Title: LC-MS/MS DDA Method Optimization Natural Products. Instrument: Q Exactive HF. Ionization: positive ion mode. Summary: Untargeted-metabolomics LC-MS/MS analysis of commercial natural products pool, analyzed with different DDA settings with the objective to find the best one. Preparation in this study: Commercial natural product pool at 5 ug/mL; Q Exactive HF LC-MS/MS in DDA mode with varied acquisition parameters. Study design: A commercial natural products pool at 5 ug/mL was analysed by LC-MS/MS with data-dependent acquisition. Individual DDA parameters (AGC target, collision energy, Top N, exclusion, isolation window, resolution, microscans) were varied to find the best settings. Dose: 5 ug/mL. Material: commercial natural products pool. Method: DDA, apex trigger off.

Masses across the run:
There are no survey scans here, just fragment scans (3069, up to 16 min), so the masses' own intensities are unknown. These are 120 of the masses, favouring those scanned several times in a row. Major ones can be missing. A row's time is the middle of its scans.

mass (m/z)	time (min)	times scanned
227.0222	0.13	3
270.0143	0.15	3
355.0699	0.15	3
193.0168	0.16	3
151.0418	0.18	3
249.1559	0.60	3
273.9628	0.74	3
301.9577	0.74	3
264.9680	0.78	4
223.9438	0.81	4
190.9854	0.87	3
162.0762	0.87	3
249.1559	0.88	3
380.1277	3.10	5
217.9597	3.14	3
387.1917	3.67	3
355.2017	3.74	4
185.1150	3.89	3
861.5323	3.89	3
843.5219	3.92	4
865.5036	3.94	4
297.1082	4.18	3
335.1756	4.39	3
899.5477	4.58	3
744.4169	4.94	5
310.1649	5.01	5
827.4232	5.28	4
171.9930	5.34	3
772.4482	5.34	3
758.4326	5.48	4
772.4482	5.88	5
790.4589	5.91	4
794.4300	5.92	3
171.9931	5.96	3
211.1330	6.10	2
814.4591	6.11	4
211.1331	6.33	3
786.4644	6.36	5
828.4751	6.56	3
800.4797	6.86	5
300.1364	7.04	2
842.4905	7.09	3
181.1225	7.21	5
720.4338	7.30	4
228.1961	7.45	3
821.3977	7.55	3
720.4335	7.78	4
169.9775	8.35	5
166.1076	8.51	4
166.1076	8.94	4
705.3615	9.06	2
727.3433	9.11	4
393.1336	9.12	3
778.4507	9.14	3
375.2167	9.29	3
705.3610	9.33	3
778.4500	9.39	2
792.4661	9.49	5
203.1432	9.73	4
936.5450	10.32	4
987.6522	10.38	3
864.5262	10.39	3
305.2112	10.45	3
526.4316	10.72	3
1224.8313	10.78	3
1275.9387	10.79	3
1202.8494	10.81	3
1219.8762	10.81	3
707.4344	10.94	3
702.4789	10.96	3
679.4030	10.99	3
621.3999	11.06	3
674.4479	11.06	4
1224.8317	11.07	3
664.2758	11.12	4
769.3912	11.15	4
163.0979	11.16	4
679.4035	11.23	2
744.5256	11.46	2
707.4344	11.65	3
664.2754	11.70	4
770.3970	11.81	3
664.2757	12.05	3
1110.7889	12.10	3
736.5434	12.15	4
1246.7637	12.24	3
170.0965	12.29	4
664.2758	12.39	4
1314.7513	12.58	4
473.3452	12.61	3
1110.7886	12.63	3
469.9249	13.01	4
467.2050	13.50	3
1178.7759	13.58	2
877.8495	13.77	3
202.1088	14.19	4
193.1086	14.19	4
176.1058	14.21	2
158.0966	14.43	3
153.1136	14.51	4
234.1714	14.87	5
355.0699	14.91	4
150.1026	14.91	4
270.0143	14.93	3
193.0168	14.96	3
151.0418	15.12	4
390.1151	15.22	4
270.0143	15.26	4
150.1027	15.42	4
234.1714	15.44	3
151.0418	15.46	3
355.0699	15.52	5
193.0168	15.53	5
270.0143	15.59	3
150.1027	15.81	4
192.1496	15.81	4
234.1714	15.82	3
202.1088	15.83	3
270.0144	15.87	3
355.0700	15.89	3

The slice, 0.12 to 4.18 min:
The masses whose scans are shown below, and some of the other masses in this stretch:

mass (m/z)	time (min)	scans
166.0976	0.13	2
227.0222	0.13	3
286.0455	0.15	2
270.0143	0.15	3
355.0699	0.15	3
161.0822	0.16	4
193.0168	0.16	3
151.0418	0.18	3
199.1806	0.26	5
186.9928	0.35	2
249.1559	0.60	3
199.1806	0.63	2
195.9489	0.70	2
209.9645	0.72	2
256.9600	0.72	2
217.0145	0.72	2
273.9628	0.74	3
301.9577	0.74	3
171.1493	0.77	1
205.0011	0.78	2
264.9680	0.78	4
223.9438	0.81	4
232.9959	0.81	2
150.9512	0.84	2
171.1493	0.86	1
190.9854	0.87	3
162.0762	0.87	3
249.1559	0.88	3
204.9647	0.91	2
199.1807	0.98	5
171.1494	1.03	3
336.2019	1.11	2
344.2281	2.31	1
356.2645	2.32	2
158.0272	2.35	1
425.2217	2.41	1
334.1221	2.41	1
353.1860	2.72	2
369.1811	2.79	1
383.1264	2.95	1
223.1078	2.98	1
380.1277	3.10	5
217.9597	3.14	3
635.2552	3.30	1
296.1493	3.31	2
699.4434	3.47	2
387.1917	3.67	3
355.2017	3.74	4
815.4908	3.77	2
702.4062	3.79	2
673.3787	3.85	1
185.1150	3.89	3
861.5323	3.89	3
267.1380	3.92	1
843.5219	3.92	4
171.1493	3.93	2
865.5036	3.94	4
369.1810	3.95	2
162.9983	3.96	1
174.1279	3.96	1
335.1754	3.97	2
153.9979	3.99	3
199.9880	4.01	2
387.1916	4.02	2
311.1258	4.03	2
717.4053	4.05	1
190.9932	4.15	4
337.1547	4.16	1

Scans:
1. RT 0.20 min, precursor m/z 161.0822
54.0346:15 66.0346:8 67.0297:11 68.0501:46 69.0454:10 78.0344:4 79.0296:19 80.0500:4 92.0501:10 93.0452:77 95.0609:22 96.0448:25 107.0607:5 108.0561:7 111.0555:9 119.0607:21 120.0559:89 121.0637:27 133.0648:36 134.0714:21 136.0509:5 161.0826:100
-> Ion formula C8H9N4+; adduct and structure open.
Annotated peaks:
- m/z 54.0346 C3H4N+ loss of C5H5N3
- m/z 66.0346 C4H4N+ loss of C4H5N3
- m/z 67.0297 C3H3N2+ loss of C5H6N2
- m/z 68.0501 C4H6N+ loss of C4H3N3
- m/z 69.0454 C3H5N2+ loss of C5H4N2
- m/z 78.0344 C5H4N+ loss of C3H5N3
- m/z 79.0296 C4H3N2+ loss of C4H6N2
- m/z 80.0500 C5H6N+ loss of C3H3N3
- m/z 92.0501 C6H6N+ loss of C2H3N3
- m/z 93.0452 C5H5N2+ loss of C3H4N2
- m/z 95.0609 C5H7N2+ loss of C3H2N2
- m/z 107.0607 C6H7N2+ loss of C2H2N2
- m/z 108.0561 C5H6N3+ loss of C3H3N
- m/z 119.0607 C7H7N2+ loss of CH2N2
- m/z 120.0559 C6H6N3+ loss of C2H3N
- m/z 121.0637 C6H7N3+•
- m/z 134.0714 C7H8N3+ loss of HCN
- m/z 161.0826 C8H9N4+ (precursor)

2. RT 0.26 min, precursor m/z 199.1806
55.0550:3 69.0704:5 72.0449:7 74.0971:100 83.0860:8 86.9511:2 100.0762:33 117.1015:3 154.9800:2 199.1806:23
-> C11H23N2O+; most likely C11H22N2O as [M+H]+. No structure assigned. Class: Organic carbonic acids and derivatives.
Annotated peaks:
- m/z 69.0704 C5H9+ loss of C6H14N2O
- m/z 72.0449 C3H6NO+ loss of C8H17N
- m/z 74.0971 C4H12N+ loss of C7H11NO
- m/z 83.0860 C6H11+ loss of C5H12N2O
- m/z 100.0762 C5H10NO+ loss of C6H13N
- m/z 199.1806 C11H23N2O+ (precursor)
Structure candidates for C11H22N2O [M+H]+, most likely first:
- 3-cyclohexyl-1,1-diethylurea, CCN(CC)C(=O)NC1CCCCC1 (0.20)
- not listed (0.80)

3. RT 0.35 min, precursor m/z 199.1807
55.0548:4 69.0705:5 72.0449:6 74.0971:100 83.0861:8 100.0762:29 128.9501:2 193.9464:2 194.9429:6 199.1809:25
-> C11H23N2O+; most likely C11H22N2O as [M+H]+. No structure assigned.
Annotated peaks:
- m/z 55.0548 C4H7+ loss of C7H16N2O
- m/z 69.0705 C5H9+ loss of C6H14N2O
- m/z 72.0449 C3H6NO+ loss of C8H17N
- m/z 74.0971 C4H12N+ loss of C7H11NO
- m/z 83.0861 C6H11+ loss of C5H12N2O
- m/z 100.0762 C5H10NO+ loss of C6H13N
- m/z 199.1809 C11H23N2O+ (precursor)
Structure candidates for C11H22N2O [M+H]+, most likely first:
- 3-cyclohexyl-1,1-diethylurea, CCN(CC)C(=O)NC1CCCCC1 (0.20)
- not listed (0.80)

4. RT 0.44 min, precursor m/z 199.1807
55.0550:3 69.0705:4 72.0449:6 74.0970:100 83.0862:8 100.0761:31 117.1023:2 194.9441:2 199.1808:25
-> C11H23N2O+; most likely C11H22N2O as [M+H]+. No structure assigned. Class: Organic carbonic acids and derivatives.
Annotated peaks:
- m/z 72.0449 C3H6NO+ loss of C8H17N
- m/z 74.0970 C4H12N+ loss of C7H11NO
- m/z 83.0862 C6H11+ loss of C5H12N2O
- m/z 100.0761 C5H10NO+ loss of C6H13N
- m/z 199.1808 C11H23N2O+ (precursor)
Structure candidates for C11H22N2O [M+H]+, most likely first:
- 3-cyclohexyl-1,1-diethylurea, CCN(CC)C(=O)NC1CCCCC1 (0.20)
- not listed (0.80)

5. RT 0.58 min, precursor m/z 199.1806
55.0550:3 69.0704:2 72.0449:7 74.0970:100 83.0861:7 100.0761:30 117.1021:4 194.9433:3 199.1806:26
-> C11H23N2O+; most likely C11H22N2O as [M+H]+. No structure assigned. Class: Organic carbonic acids and derivatives.
Annotated peaks:
- m/z 72.0449 C3H6NO+ loss of C8H17N
- m/z 74.0970 C4H12N+ loss of C7H11NO
- m/z 83.0861 C6H11+ loss of C5H12N2O
- m/z 100.0761 C5H10NO+ loss of C6H13N
- m/z 199.1806 C11H23N2O+ (precursor)
Structure candidates for C11H22N2O [M+H]+, most likely first:
- 3-cyclohexyl-1,1-diethylurea, CCN(CC)C(=O)NC1CCCCC1 (0.20)
- not listed (0.80)

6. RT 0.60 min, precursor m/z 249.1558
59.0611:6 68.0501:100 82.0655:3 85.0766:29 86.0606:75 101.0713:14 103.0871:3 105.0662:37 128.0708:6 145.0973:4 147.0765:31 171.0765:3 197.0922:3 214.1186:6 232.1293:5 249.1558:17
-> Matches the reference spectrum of Negamycin. Formula C9H20N4O4, ion [M+H]+, structure CN(CC(=O)O)NC(=O)CC(N)CC(O)CN. Stereochemistry is not determined. Belongs to Carboxylic acids and derivatives.
Annotated peaks:
- m/z 59.0611 C2H7N2+ loss of C7H14N2O4
- m/z 68.0501 C4H6N+ loss of C5H15N3O4
- m/z 85.0766 C4H9N2+ loss of C5H12N2O4
- m/z 86.0606 C4H8NO+ loss of C5H13N3O3
- m/z 101.0713 C4H9N2O+ loss of C5H12N2O3
- m/z 103.0871 C4H11N2O+ (piece *C(N)CC(O)CN)
- m/z 105.0662 C3H9N2O2+ loss of C6H12N2O2
- m/z 128.0708 C6H10NO2+ loss of C3H11N3O2
- m/z 145.0973 C6H13N2O2+ (piece *C(=O)CC(N)CC(O)CN)
- m/z 147.0765 C5H11N2O3+ (piece *CC(=O)NN(C)CC(=O)O)
- m/z 171.0765 C7H11N2O3+
- m/z 214.1186 C9H16N3O3+ loss of H2O + NH3
- m/z 232.1293 C9H18N3O4+ loss of NH3
- m/z 249.1558 C9H21N4O4+ (precursor)

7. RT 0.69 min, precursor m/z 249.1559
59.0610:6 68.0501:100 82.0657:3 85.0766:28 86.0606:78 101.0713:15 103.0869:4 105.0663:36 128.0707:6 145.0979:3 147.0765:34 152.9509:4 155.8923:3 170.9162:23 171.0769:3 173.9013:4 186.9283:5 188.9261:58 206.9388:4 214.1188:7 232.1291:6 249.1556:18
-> Best structure, with high confidence: Negamycin, CN(CC(=O)O)NC(=O)CC(N)CC(O)CN (C9H20N4O4, [M+H]+). Class: Carboxylic acids and derivatives.
Annotated peaks:
- m/z 59.0610 C2H7N2+ loss of C7H14N2O4
- m/z 68.0501 C4H6N+ loss of C5H15N3O4
- m/z 85.0766 C4H9N2+ loss of C5H12N2O4
- m/z 86.0606 C4H8NO+ loss of C5H13N3O3
- m/z 101.0713 C4H9N2O+ loss of C5H12N2O3
- m/z 105.0663 C3H9N2O2+ loss of C6H12N2O2
- m/z 128.0707 C6H10NO2+ loss of C3H11N3O2
- m/z 147.0765 C5H11N2O3+ (piece *CC(=O)NN(C)CC(=O)O)
- m/z 214.1188 C9H16N3O3+ loss of H2O + NH3
- m/z 232.1291 C9H18N3O4+ loss of NH3
- m/z 249.1556 C9H21N4O4+ (precursor)
Structure candidates for C9H20N4O4 [M+H]+, most likely first:
- Negamycin, CN(CC(=O)O)NC(=O)CC(N)CC(O)CN (0.92)
- not listed (0.08)

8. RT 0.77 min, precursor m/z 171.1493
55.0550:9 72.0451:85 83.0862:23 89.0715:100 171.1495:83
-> C9H19N2O+; most likely C9H18N2O as [M+H]+. No structure assigned.
Annotated peaks:
- m/z 55.0550 C4H7+ loss of C5H12N2O
- m/z 72.0451 C3H6NO+ loss of C6H13N
- m/z 83.0862 C6H11+ loss of C3H8N2O
- m/z 89.0715 C3H9N2O+ loss of C6H10
- m/z 171.1495 C9H19N2O+ (precursor)
Structure candidates for C9H18N2O [M+H]+, most likely first:
- 3-Cyclohexyl-1,1-dimethylurea, CN(C)C(=O)NC1CCCCC1 (0.14)
- not listed (0.86)

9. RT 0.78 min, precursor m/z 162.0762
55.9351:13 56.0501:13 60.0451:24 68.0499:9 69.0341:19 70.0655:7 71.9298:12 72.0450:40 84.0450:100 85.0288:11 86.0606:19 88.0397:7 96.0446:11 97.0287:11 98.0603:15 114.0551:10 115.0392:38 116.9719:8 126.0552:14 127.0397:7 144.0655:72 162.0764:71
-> Ion formula C6H12NO4+; adduct and structure open.
Annotated peaks:
- m/z 56.0501 C3H6N+ loss of C3H6O4
- m/z 60.0451 C2H6NO+ loss of C4H6O3
- m/z 68.0499 C4H6N+ loss of C2H6O4
- m/z 69.0341 C4H5O+ loss of C2H7NO3
- m/z 70.0655 C4H8N+ loss of C2H4O4
- m/z 72.0450 C3H6NO+ loss of C3H6O3
- m/z 84.0450 C4H6NO+ loss of C2H6O3
- m/z 85.0288 C4H5O2+ loss of C2H7NO2
- m/z 86.0606 C4H8NO+ loss of C2H4O3
- m/z 88.0397 C3H6NO2+ loss of C3H6O2
- m/z 96.0446 C5H6NO+
- m/z 97.0287 C5H5O2+
- m/z 98.0603 C5H8NO+ loss of CH2O2 + H2O
- m/z 114.0551 C5H8NO2+ loss of CH4O2
- m/z 115.0392 C5H7O3+ loss of CH5NO
- m/z 126.0552 C6H8NO2+ loss of 2 H2O
- m/z 127.0397 C6H7O3+ loss of H2O + NH3
- m/z 144.0655 C6H10NO3+ loss of H2O
- m/z 162.0764 C6H12NO4+ (precursor)

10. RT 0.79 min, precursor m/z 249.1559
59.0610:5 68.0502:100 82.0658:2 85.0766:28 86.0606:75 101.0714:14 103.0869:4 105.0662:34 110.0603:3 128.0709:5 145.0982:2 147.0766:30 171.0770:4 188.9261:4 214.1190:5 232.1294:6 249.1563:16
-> Negamycin, C9H20N4O4, [M+H]+, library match (level 2). SMILES CN(CC(=O)O)NC(=O)CC(N)CC(O)CN No standard was run, so an isomer is possible. Class: Organic acids and derivatives > Carboxylic acids and derivatives.
Annotated peaks:
- m/z 59.0610 C2H7N2+ loss of C7H14N2O4
- m/z 68.0502 C4H6N+ loss of C5H15N3O4
- m/z 85.0766 C4H9N2+ loss of C5H12N2O4
- m/z 86.0606 C4H8NO+ loss of C5H13N3O3
- m/z 101.0714 C4H9N2O+ loss of C5H12N2O3
- m/z 103.0869 C4H11N2O+ (piece *C(N)CC(O)CN)
- m/z 105.0662 C3H9N2O2+ loss of C6H12N2O2
- m/z 128.0709 C6H10NO2+ loss of C3H11N3O2
- m/z 145.0982 C6H13N2O2+ (piece *C(=O)CC(N)CC(O)CN)
- m/z 147.0766 C5H11N2O3+ (piece *CC(=O)NN(C)CC(=O)O)
- m/z 171.0770 C7H11N2O3+
- m/z 214.1190 C9H16N3O3+ loss of H2O + NH3
- m/z 232.1294 C9H18N3O4+ loss of NH3
- m/z 249.1563 C9H21N4O4+ (precursor)

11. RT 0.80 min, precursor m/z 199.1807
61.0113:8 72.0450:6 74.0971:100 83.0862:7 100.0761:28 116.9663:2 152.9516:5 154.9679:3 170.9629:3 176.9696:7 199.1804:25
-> C11H23N2O+; most likely C11H22N2O as [M+H]+. No structure assigned.
Annotated peaks:
- m/z 72.0450 C3H6NO+ loss of C8H17N
- m/z 74.0971 C4H12N+ loss of C7H11NO
- m/z 83.0862 C6H11+ loss of C5H12N2O
- m/z 100.0761 C5H10NO+ loss of C6H13N
- m/z 199.1804 C11H23N2O+ (precursor)
Structure candidates for C11H22N2O [M+H]+, most likely first:
- 3-cyclohexyl-1,1-diethylurea, CCN(CC)C(=O)NC1CCCCC1 (0.20)
- not listed (0.80)

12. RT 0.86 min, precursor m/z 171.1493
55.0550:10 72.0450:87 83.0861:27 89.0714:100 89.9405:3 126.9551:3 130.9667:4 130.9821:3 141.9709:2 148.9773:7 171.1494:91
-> C9H19N2O+; most likely C9H18N2O as [M+H]+. No structure assigned.
Annotated peaks:
- m/z 55.0550 C4H7+ loss of C5H12N2O
- m/z 72.0450 C3H6NO+ loss of C6H13N
- m/z 83.0861 C6H11+ loss of C3H8N2O
- m/z 89.0714 C3H9N2O+ loss of C6H10
- m/z 171.1494 C9H19N2O+ (precursor)
Structure candidates for C9H18N2O [M+H]+, most likely first:
- 3-Cyclohexyl-1,1-dimethylurea, CN(C)C(=O)NC1CCCCC1 (0.14)
- not listed (0.86)

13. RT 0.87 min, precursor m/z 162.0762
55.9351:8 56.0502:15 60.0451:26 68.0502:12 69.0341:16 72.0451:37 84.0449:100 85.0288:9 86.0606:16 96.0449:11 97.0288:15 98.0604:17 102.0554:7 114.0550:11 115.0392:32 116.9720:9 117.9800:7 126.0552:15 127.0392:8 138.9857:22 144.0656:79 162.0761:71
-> Ion formula C6H12NO4+; adduct and structure open.
Annotated peaks:
- m/z 56.0502 C3H6N+ loss of C3H6O4
- m/z 60.0451 C2H6NO+ loss of C4H6O3
- m/z 68.0502 C4H6N+ loss of C2H6O4
- m/z 69.0341 C4H5O+ loss of C2H7NO3
- m/z 72.0451 C3H6NO+ loss of C3H6O3
- m/z 84.0449 C4H6NO+ loss of C2H6O3
- m/z 85.0288 C4H5O2+ loss of C2H7NO2
- m/z 86.0606 C4H8NO+ loss of C2H4O3
- m/z 96.0449 C5H6NO+
- m/z 97.0288 C5H5O2+
- m/z 98.0604 C5H8NO+ loss of CH2O2 + H2O
- m/z 102.0554 C4H8NO2+ loss of C2H4O2
- m/z 114.0550 C5H8NO2+ loss of CH4O2
- m/z 115.0392 C5H7O3+ loss of CH5NO
- m/z 126.0552 C6H8NO2+ loss of 2 H2O
- m/z 127.0392 C6H7O3+ loss of H2O + NH3
- m/z 144.0656 C6H10NO3+ loss of H2O
- m/z 162.0761 C6H12NO4+ (precursor)

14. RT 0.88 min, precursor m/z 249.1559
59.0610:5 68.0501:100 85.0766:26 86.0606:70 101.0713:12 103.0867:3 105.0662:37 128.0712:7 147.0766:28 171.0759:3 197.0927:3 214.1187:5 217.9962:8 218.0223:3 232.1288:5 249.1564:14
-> Neutral formula C9H20N4O4 ([M+H]+); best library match Negamycin, SMILES CN(CC(=O)O)NC(=O)CC(N)CC(O)CN. Compound class: Carboxylic acids and derivatives.
Annotated peaks:
- m/z 59.0610 C2H7N2+ loss of C7H14N2O4
- m/z 68.0501 C4H6N+ loss of C5H15N3O4
- m/z 85.0766 C4H9N2+ loss of C5H12N2O4
- m/z 86.0606 C4H8NO+ loss of C5H13N3O3
- m/z 101.0713 C4H9N2O+ loss of C5H12N2O3
- m/z 103.0867 C4H11N2O+ (piece *C(N)CC(O)CN)
- m/z 105.0662 C3H9N2O2+ loss of C6H12N2O2
- m/z 128.0712 C6H10NO2+ loss of C3H11N3O2
- m/z 147.0766 C5H11N2O3+ (piece *CC(=O)NN(C)CC(=O)O)
- m/z 171.0759 C7H11N2O3+
- m/z 214.1187 C9H16N3O3+ loss of H2O + NH3
- m/z 232.1288 C9H18N3O4+ loss of NH3
- m/z 249.1564 C9H21N4O4+ (precursor)

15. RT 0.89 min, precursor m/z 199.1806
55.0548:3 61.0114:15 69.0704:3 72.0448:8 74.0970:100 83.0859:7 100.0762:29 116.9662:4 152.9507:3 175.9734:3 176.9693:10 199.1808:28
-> C11H23N2O+; most likely C11H22N2O as [M+H]+. No structure assigned. Class: Organic carbonic acids and derivatives.
Annotated peaks:
- m/z 72.0448 C3H6NO+ loss of C8H17N
- m/z 74.0970 C4H12N+ loss of C7H11NO
- m/z 83.0859 C6H11+ loss of C5H12N2O
- m/z 100.0762 C5H10NO+ loss of C6H13N
- m/z 199.1808 C11H23N2O+ (precursor)
Structure candidates for C11H22N2O [M+H]+, most likely first:
- 3-cyclohexyl-1,1-diethylurea, CCN(CC)C(=O)NC1CCCCC1 (0.20)
- not listed (0.80)

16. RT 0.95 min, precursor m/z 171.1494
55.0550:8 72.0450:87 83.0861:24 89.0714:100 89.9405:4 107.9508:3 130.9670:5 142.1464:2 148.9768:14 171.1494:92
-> C9H19N2O+; most likely C9H18N2O as [M+H]+. No structure assigned.
Annotated peaks:
- m/z 55.0550 C4H7+ loss of C5H12N2O
- m/z 72.0450 C3H6NO+ loss of C6H13N
- m/z 83.0861 C6H11+ loss of C3H8N2O
- m/z 89.0714 C3H9N2O+ loss of C6H10
- m/z 171.1494 C9H19N2O+ (precursor)
Structure candidates for C9H18N2O [M+H]+, most likely first:
- 3-Cyclohexyl-1,1-dimethylurea, CN(C)C(=O)NC1CCCCC1 (0.14)
- not listed (0.86)

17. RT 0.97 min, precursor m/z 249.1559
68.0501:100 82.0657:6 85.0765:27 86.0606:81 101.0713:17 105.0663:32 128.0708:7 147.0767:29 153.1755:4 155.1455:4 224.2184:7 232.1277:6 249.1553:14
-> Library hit: Negamycin; C9H20N4O4; [M+H]+; CN(CC(=O)O)NC(=O)CC(N)CC(O)CN.
Annotated peaks:
- m/z 68.0501 C4H6N+ loss of C5H15N3O4
- m/z 85.0765 C4H9N2+ loss of C5H12N2O4
- m/z 86.0606 C4H8NO+ loss of C5H13N3O3
- m/z 101.0713 C4H9N2O+ loss of C5H12N2O3
- m/z 105.0663 C3H9N2O2+ loss of C6H12N2O2
- m/z 128.0708 C6H10NO2+ loss of C3H11N3O2
- m/z 147.0767 C5H11N2O3+ (piece *CC(=O)NN(C)CC(=O)O)
- m/z 249.1553 C9H21N4O4+ (precursor)

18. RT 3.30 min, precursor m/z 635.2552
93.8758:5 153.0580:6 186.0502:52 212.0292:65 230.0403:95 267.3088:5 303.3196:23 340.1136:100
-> Candidate ion formulas, none certain: C29H47O11S2+, score 0.18. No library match.

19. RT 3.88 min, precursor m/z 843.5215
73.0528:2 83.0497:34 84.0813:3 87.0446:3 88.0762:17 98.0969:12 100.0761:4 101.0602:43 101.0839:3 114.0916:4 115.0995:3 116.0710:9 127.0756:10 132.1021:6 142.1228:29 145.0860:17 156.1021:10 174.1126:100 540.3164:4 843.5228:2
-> [M+H]+ of Spiramycin (C43H74N2O14); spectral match. COC1C(O)CC(=O)OC(C)CC=CC=CC(OC2CCC(N(C)C)C(C)O2)C(C)CC(CC=O)C1OC1OC(C)C(OC2CC(C)(O)C(O)C(C)O2)C(N(C)C)C1O. Compound class: Organic oxygen compounds > Organooxygen compounds.
Annotated peaks:
- m/z 83.0497 C5H7O+
- m/z 84.0813 C5H10N+
- m/z 87.0446 C4H7O2+
- m/z 88.0762 C4H10NO+
- m/z 98.0969 C6H12N+
- m/z 100.0761 C5H10NO+
- m/z 101.0602 C5H9O2+
- m/z 114.0916 C6H12NO+
- m/z 116.0710 C5H10NO2+
- m/z 127.0756 C7H11O2+
- m/z 132.1021 C6H14NO2+
- m/z 142.1228 C8H16NO+ (piece *C1CCC(N(C)C)C(C)O1)
- m/z 145.0860 C7H13O3+ (piece *C1CC(C)(O)C(O)C(C)O1)
- m/z 156.1021 C8H14NO2+
- m/z 174.1126 C8H16NO3+
- m/z 540.3164 C28H46NO9+
- m/z 843.5228 C43H75N2O14+ (precursor)

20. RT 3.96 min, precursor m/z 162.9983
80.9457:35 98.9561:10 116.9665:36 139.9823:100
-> Likely inorganic or metal-containing ion.

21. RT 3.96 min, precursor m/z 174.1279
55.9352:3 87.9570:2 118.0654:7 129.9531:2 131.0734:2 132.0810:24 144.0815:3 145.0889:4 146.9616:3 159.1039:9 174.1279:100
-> Likely 2,2,4-Trimethyl-1,2-dihydroquinoline, CC1=CC(C)(C)Nc2ccccc21 or a close isomer (C12H15N, [M+H]+). Class: Quinolines and derivatives.
Annotated peaks:
- m/z 118.0654 C8H8N+ loss of C4H8
- m/z 132.0810 C9H10N+ loss of C3H6
- m/z 144.0815 C10H10N+ loss of C2H6
- m/z 145.0889 C10H11N+•
- m/z 159.1039 C11H13N+•
- m/z 174.1279 C12H16N+ (precursor)
Structure candidates for C12H15N [M+H]+, most likely first:
- 2,2,4-Trimethyl-1,2-dihydroquinoline, CC1=CC(C)(C)Nc2ccccc21 (0.42)
- not listed (0.58)

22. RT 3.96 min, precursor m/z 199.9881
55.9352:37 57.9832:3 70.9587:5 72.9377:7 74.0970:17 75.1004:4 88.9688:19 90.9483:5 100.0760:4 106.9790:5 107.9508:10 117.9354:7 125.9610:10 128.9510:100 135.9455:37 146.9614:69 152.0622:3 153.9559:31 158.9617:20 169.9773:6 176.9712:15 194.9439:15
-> Likely inorganic or metal-containing ion.

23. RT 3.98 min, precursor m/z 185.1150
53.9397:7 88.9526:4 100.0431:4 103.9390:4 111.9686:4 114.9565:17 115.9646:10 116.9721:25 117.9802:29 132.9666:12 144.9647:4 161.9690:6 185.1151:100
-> Likely inorganic or metal-containing ion.

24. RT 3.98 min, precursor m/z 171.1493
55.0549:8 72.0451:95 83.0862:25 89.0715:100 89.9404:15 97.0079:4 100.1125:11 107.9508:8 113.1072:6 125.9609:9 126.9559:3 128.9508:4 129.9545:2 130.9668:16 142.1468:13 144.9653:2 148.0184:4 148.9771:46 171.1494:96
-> C9H19N2O+; most likely C9H18N2O as [M+H]+. No structure assigned.
Annotated peaks:
- m/z 55.0549 C4H7+ loss of C5H12N2O
- m/z 72.0451 C3H6NO+ loss of C6H13N
- m/z 83.0862 C6H11+ loss of C3H8N2O
- m/z 89.0715 C3H9N2O+ loss of C6H10
- m/z 100.1125 C6H14N+ loss of C3H5NO
- m/z 113.1072 C6H13N2+ loss of C3H6O
- m/z 171.1494 C9H19N2O+ (precursor)
Structure candidates for C9H18N2O [M+H]+, most likely first:
- 3-Cyclohexyl-1,1-dimethylurea, CN(C)C(=O)NC1CCCCC1 (0.49)
- not listed (0.51)

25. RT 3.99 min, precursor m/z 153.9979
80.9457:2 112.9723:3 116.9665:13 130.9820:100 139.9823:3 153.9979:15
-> Likely inorganic or metal-containing ion.

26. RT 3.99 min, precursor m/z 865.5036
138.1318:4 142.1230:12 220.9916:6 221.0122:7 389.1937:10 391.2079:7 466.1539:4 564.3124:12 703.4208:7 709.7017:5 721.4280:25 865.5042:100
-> Appears at about the same time as scan 19, and the two masses fit one molecule, C43H74N2O14, as [M+H]+ there and [M+Na]+ here. [M+Na]+ of C43H74N2O14; best candidate, uncertain: Spiramycin, COC1C(O)CC(=O)OC(C)CC=CC=CC(OC2CCC(N(C)C)C(C)O2)C(C)CC(CC=O)C1OC1OC(C)C(OC2CC(C)(O)C(O)C(C)O2)C(N(C)C)C1O. Class: Organooxygen compounds. This scan alone may not settle the call.
Annotated peaks:
- m/z 142.1230 C8H16NO+
- m/z 389.1937 C20H30NaO6+
- m/z 391.2079 C17H31N2O8+
- m/z 466.1539 C16H29NNaO13+
- m/z 865.5042 C43H74N2NaO14+ (precursor)
Structure candidates for C43H74N2O14 [M+Na]+, most likely first:
- Spiramycin, COC1C(O)CC(=O)OC(C)CC=CC=CC(OC2CCC(N(C)C)C(C)O2)C(C)CC(CC=O)C1OC1OC(C)C(OC2CC(C)(O)C(O)C(C)O2)C(N(C)C)C1O (0.61)
- COC1C(O)OC(=O)OC(C)CC=CC=CC(OC2CCC(N(C)C)C(C)O2)C(C)CC(CC=O)C1OC1OC(C)C(OC2CC(C)(O)C(O)C(C)O2)C(N(C)C)C1C (0.06)
- COC1C(O)CC(=O)OC(C)CC=CC=CC(OC2CCC(N(C)C)C(O)O2)C(C)CC(CC=O)C1OC1OC(C)C(OC2CC(C)(C)C(O)C(C)O2)C(N(C)C)C1O (0.03)
- not listed (0.30)

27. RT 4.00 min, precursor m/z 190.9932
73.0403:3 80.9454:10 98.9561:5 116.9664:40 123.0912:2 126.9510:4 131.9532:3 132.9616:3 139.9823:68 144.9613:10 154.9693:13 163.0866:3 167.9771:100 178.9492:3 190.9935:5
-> Likely inorganic or metal-containing ion.

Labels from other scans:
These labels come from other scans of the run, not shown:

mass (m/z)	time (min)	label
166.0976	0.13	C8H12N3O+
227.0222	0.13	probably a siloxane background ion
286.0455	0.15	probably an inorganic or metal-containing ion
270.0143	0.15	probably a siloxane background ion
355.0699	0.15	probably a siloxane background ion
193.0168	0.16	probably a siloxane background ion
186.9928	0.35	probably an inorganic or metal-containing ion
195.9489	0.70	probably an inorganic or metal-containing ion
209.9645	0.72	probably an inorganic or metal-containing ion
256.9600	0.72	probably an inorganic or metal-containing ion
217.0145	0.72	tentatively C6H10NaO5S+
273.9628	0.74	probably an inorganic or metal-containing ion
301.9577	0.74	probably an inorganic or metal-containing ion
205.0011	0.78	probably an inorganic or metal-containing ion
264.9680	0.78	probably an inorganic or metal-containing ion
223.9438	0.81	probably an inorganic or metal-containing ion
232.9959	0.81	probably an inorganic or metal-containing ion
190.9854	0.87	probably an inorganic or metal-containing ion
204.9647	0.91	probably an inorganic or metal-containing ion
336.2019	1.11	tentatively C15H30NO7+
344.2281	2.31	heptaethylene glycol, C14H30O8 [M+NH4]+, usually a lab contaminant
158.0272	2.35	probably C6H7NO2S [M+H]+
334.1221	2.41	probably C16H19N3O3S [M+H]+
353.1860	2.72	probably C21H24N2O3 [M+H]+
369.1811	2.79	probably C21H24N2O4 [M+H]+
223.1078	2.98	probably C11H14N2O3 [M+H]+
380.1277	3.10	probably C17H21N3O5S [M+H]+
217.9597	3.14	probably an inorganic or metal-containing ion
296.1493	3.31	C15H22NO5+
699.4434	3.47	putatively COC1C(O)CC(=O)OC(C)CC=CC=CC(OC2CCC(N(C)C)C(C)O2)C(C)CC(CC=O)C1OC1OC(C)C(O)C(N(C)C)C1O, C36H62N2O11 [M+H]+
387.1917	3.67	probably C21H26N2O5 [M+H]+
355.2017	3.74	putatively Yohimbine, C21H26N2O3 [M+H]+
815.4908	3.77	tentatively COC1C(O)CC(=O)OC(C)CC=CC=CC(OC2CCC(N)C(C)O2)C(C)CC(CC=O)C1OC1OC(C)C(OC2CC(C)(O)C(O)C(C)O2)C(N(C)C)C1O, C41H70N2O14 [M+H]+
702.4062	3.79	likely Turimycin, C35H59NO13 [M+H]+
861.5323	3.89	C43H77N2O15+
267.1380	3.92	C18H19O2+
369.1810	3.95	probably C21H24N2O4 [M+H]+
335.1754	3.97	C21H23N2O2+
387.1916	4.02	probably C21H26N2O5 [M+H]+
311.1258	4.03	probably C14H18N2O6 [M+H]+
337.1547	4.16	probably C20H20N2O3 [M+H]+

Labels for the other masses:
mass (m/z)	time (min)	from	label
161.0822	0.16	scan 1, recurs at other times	C8H9N4+ (perhaps background, or a peak's tail)
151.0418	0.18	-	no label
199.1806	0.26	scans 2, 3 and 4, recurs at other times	probably C11H22N2O [M+H]+ (perhaps background, or a peak's tail)
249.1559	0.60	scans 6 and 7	putatively Negamycin, C9H20N4O4 [M+H]+
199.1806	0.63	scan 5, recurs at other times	probably C11H22N2O [M+H]+ (perhaps background, or a peak's tail)
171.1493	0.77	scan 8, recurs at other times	probably C9H18N2O [M+H]+ (perhaps background, or a peak's tail)
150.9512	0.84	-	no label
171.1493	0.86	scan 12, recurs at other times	probably C9H18N2O [M+H]+ (perhaps background, or a peak's tail)
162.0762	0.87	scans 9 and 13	C6H12NO4+
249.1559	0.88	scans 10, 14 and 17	putatively Negamycin, C9H20N4O4 [M+H]+
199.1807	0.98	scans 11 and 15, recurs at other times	probably C11H22N2O [M+H]+ (perhaps background, or a peak's tail)
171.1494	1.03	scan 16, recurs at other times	probably C9H18N2O [M+H]+ (perhaps background, or a peak's tail)
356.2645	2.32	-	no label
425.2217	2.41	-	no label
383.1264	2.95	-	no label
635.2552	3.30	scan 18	no label
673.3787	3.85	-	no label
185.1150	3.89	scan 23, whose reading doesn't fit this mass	no label
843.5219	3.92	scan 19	putatively Spiramycin, C43H74N2O14 [M+H]+
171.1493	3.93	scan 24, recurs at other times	probably C9H18N2O [M+H]+ (perhaps background, or a peak's tail)
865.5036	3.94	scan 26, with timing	probably [M+Na]+ of the molecule that gives 843.5219 (putatively Spiramycin)
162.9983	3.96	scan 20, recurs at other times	probably an inorganic or metal-containing ion (perhaps background, or a peak's tail)
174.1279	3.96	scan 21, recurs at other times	likely 2,2,4-Trimethyl-1,2-dihydroquinoline or an isomer, C12H15N [M+H]+, usually a lab contaminant (perhaps background, or a peak's tail)
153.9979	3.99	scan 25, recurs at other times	probably an inorganic or metal-containing ion (perhaps background, or a peak's tail)
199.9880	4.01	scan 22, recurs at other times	probably an inorganic or metal-containing ion (perhaps background, or a peak's tail)
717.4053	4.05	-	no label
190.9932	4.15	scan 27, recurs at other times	probably an inorganic or metal-containing ion (perhaps background, or a peak's tail)

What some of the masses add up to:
- At 3.92 min, 2 masses probably come from one molecule, putatively Spiramycin (C43H74N2O14): 843.5219 [M+H]+ and 865.5036 [M+Na]+.